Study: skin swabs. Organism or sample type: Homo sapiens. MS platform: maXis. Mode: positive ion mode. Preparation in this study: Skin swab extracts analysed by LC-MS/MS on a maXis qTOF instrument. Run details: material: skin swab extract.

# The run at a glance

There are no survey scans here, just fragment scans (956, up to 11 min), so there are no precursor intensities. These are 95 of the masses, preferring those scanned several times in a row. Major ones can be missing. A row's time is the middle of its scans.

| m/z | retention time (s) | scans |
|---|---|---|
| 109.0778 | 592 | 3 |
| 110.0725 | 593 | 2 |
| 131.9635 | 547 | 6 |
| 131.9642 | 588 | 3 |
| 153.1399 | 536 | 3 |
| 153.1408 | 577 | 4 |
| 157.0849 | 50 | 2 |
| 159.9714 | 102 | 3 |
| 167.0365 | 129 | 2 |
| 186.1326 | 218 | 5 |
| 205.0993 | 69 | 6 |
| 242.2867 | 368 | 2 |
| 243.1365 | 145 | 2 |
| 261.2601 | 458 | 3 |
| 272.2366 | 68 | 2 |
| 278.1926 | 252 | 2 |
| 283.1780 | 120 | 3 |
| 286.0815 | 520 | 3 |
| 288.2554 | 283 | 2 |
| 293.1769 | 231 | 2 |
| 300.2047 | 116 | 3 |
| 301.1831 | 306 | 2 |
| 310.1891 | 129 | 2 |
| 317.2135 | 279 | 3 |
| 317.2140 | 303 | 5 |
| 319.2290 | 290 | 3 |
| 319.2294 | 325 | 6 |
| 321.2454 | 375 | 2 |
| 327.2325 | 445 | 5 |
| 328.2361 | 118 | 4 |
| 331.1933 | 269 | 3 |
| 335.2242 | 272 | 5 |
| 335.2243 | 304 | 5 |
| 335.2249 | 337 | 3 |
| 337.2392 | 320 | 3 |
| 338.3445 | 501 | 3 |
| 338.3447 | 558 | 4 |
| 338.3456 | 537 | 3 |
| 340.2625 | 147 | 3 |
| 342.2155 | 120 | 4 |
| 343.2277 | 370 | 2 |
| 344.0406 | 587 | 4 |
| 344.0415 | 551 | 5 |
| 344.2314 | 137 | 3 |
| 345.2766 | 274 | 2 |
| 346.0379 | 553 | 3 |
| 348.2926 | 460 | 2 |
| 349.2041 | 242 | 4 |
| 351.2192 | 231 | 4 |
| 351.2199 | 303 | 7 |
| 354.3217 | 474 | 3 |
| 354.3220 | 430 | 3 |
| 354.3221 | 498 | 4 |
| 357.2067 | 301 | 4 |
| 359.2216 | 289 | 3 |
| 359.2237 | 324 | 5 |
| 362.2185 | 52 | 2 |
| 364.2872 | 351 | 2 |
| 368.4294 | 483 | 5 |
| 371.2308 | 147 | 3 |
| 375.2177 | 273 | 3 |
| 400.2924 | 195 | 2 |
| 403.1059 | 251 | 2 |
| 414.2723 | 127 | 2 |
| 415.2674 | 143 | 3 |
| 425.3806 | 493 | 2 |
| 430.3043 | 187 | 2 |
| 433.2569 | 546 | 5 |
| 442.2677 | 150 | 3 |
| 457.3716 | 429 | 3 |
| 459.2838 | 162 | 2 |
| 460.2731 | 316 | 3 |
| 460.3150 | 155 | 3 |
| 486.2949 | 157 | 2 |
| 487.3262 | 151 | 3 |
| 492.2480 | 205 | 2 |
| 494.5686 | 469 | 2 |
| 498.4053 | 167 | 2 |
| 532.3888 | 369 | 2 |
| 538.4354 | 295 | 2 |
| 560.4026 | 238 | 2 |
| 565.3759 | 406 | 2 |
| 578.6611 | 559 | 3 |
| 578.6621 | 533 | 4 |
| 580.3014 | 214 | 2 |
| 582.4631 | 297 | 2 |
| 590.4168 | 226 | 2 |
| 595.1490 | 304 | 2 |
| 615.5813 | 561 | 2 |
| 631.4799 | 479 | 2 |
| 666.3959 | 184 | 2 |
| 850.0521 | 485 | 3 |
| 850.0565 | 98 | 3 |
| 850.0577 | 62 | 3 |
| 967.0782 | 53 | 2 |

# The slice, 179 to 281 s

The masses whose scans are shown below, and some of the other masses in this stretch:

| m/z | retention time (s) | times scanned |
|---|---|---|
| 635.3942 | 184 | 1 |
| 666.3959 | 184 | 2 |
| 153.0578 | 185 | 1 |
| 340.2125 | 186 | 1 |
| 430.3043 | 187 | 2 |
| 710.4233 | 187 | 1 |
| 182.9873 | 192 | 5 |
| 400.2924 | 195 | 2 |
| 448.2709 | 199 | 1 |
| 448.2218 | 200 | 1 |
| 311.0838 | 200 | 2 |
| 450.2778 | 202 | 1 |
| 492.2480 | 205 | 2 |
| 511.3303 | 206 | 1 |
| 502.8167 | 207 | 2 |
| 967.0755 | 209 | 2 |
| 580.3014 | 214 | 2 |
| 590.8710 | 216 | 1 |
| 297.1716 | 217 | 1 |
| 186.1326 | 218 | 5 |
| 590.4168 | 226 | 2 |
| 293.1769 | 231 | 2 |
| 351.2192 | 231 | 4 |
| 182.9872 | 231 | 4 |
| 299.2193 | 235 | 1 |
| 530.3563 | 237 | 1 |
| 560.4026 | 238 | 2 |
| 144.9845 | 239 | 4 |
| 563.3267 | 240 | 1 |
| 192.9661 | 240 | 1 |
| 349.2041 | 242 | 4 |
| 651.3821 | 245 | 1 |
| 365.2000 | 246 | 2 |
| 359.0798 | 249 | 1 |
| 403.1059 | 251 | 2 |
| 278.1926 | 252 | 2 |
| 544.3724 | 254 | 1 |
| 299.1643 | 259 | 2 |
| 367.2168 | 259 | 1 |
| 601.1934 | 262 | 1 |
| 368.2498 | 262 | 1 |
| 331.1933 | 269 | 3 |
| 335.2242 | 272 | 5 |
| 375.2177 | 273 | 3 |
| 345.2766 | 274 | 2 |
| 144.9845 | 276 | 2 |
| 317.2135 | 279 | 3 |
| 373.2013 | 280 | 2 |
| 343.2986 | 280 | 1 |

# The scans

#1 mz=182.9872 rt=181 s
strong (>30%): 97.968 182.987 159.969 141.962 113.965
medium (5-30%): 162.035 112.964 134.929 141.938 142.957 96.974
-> Likely inorganic or metal-containing ion.

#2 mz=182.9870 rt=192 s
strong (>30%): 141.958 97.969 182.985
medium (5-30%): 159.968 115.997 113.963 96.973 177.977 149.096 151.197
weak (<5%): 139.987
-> Likely inorganic or metal-containing ion.

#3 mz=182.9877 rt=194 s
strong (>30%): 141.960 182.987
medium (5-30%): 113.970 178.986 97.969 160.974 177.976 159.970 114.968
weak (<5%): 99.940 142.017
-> Likely inorganic or metal-containing ion.

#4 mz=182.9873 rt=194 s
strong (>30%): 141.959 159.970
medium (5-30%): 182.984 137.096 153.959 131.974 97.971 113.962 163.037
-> Ion formula probably C4H6N2NaOP2+.
Fragment ions: 182.984: C4H6N2NaOP2+ (precursor); 153.959: C3H3NNaOP2+

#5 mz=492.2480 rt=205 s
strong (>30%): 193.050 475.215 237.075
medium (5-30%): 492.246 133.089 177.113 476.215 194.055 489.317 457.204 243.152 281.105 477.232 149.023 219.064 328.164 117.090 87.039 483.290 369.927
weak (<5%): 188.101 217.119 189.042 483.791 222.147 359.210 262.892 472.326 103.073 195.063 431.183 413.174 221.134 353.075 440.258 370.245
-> The ion is C22H38NO11+. A better scan would help confirm this.
Fragment ions: 492.246: C22H38NO11+ (precursor); 476.215: C21H34NO11+; 475.215: C22H35O11+; 457.204: C22H33O10+; 328.164: C12H26NO9+; 237.075: C12H13O5+; 222.147: C13H20NO2+; 219.064: C12H11O4+; 195.063: C10H11O4+; 193.050: C10H9O4+; 177.113: C8H17O4+; 149.023: C8H5O3+; 117.090: C6H13O2+

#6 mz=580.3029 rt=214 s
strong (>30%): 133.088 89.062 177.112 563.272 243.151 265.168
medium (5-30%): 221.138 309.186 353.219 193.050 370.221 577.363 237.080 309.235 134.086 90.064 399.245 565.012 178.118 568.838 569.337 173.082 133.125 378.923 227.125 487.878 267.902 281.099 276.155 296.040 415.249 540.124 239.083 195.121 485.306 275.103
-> Ion formula probably C26H46NO13+. A better scan would help confirm this.
Fragment ions: 563.272: C26H43O13+; 370.221: C19H32NO6+; 309.186: C21H25O2+; 296.040: C12H10NO8+; 275.103: C19H15O2+; 239.083: C19H11+; 227.125: C12H19O4+; 221.138: C10H21O5+; 195.121: C8H19O5+; 193.050: C10H9O4+; 177.112: C8H17O4+; 173.082: C8H13O4+; 133.088: C6H13O3+

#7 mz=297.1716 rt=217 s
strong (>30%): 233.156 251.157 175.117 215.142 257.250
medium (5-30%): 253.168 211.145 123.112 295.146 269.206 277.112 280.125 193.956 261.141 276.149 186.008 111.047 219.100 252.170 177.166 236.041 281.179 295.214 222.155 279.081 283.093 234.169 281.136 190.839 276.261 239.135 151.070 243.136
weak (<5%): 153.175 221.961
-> Ion formula probably C16H25O5+. A better scan would help confirm this. Some main peaks are unassigned, so the spectrum may be mixed.

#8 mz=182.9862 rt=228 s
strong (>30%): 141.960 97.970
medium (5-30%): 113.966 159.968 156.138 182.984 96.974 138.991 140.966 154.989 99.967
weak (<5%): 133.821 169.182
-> Likely inorganic or metal-containing ion.

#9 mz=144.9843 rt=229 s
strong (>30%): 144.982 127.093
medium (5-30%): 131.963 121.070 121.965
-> Ion formula probably C5H2N2NaS+. A better scan would help confirm this. Some main peaks are unassigned, so the spectrum may be mixed.

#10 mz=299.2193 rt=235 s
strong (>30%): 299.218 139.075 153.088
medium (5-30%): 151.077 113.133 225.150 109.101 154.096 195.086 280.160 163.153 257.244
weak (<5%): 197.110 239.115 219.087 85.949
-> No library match. No formula scored well. Small ions: 163.153 C6H19N4O+, 113.133 C8H17+.

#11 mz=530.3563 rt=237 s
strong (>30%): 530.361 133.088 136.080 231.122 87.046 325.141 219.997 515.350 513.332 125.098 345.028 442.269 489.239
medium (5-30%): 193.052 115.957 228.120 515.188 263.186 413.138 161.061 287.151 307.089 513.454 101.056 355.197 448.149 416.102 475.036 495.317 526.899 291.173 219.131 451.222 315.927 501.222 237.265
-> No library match. No formula scored well. Losses from the precursor: NH3 to 513.332, H2O + NH3 to 495.317. Small ions: 87.046 C4H7O2+.

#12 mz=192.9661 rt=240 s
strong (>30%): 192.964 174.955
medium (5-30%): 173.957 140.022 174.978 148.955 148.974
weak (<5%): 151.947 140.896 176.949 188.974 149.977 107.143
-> Ion formula probably CH7O7P2+.
Possible structures for CH6O7P2 [M+H]+ (probability): Oxidronic acid, O=P(O)(O)C(O)P(=O)(O)O (46%); methyl phosphono hydrogen phosphate, COP(=O)(O)OP(=O)(O)O (5%); not listed (49%)
Fragment ions: 192.964: CH7O7P2+ (precursor); 174.955: CH5O6P2+

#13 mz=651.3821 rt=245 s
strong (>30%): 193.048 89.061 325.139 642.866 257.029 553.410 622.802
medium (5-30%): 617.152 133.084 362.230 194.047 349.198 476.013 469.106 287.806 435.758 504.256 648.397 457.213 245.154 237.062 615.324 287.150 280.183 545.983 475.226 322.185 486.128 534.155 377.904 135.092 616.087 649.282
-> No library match. No formula scored well. Losses from the precursor: H3PO4 to 553.410. Small ions: 89.061 C4H9O2+. Often a marker: 89.061 (polyethylene glycol unit); isomers are possible.

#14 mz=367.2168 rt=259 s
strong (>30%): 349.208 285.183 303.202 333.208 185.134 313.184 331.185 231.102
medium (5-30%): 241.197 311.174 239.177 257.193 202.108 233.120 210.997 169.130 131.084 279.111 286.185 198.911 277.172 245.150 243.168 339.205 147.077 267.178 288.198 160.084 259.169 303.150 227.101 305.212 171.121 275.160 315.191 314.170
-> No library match. Ranked ion formulas (unconfirmed): C16H36N2O3PS+ 0.23. Losses from the precursor: H2O to 349.208, 3 H2O to 313.184, CH2O2 + H2O to 303.202.

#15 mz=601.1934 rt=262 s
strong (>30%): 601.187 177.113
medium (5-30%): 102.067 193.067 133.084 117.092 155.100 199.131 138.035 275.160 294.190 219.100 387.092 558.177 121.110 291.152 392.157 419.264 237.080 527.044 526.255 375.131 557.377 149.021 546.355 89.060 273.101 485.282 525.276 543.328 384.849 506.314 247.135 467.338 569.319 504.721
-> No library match. No formula scored well. Small ions: 117.092 C6H13O2+, 89.060 C4H9O2+. Often a marker: 89.060 (polyethylene glycol unit); isomers are possible.

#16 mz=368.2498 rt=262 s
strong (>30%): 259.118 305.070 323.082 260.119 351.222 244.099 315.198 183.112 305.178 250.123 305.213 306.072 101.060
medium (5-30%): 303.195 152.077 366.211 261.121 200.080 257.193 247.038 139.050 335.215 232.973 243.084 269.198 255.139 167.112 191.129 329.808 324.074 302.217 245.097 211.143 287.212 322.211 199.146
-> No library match. No formula scored well. Losses from the precursor: NH3 to 351.222.

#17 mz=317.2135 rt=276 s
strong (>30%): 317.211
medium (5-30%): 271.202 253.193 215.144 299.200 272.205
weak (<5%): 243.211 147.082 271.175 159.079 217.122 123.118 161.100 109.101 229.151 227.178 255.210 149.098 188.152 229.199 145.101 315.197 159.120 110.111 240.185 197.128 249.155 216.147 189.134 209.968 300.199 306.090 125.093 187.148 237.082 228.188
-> Likely formula C20H28O3 ([M+H]+, ion C20H29O3+).
Fragment ions: 317.211: C20H29O3+ (precursor); 299.200: C20H27O2+; 271.202: C19H27O+; 255.210: C19H27+; 253.193: C19H25+; 243.211: C18H27+; 227.178: C17H23+; 217.122: C14H17O2+; 215.144: C15H19O+; 187.148: C14H19+; 159.079: C11H11O+; 147.082: C10H11O+; 145.101: C11H13+; 123.118: C9H15+; 109.101: C8H13+

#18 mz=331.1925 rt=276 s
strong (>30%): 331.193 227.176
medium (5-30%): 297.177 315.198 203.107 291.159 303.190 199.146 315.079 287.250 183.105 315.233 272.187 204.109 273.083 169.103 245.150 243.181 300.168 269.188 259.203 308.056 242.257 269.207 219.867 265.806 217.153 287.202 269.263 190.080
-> Ion formula probably C20H27O4+. A better scan would help confirm this. Some main peaks are unassigned, so the spectrum may be mixed.

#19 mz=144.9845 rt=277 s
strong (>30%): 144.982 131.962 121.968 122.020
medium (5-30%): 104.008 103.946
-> Likely inorganic or metal-containing ion. A better scan would help confirm this.

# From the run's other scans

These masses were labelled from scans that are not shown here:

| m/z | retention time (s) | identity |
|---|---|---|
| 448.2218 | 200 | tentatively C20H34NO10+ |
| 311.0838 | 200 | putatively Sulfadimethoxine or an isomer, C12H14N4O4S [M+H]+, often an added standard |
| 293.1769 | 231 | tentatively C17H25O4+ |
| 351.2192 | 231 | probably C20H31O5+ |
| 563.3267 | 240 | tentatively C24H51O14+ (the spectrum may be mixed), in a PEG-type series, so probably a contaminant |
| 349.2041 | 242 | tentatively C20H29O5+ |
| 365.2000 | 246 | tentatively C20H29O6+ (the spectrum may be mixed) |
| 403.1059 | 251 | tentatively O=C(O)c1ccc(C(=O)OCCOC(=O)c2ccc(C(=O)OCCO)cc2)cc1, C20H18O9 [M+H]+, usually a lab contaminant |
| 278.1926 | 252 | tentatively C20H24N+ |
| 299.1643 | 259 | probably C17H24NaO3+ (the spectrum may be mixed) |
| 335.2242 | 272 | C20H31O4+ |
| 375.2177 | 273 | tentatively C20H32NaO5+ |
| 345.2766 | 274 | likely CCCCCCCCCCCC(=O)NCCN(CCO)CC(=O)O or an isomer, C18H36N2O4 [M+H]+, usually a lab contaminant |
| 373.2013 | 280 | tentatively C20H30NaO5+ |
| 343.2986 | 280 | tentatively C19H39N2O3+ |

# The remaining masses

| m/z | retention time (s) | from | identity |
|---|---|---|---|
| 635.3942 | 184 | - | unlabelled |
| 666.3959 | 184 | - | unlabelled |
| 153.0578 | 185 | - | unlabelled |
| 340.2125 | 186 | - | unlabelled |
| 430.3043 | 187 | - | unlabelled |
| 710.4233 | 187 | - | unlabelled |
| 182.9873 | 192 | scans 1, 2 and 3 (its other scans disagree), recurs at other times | probably an inorganic or metal-containing ion (perhaps background, or a peak's tail) |
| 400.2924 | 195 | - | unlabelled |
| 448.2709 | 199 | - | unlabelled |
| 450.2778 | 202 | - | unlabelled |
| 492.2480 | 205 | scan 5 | probably C22H38NO11+ |
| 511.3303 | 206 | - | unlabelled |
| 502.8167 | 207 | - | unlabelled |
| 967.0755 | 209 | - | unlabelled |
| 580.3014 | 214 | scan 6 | tentatively C26H46NO13+ |
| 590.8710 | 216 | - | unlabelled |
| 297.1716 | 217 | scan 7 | tentatively C16H25O5+ (the spectrum may be mixed) |
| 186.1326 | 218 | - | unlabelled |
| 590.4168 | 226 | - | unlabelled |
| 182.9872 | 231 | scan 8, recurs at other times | probably an inorganic or metal-containing ion (perhaps background, or a peak's tail) |
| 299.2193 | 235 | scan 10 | unlabelled |
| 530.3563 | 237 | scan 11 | unlabelled |
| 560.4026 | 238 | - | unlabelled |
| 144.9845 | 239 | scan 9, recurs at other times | tentatively C5H2N2NaS+ (the spectrum may be mixed) (perhaps background, or a peak's tail) |
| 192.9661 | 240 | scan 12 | tentatively CH7O7P2+ |
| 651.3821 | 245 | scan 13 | unlabelled |
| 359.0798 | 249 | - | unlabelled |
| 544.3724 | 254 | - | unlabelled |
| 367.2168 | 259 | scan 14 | unlabelled |
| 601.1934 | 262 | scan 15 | unlabelled |
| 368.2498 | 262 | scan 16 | unlabelled |
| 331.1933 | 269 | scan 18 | tentatively C20H27O4+ (the spectrum may be mixed) |
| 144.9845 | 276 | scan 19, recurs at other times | probably an inorganic or metal-containing ion (perhaps background, or a peak's tail) |
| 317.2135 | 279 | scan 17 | probably C20H28O3 [M+H]+ |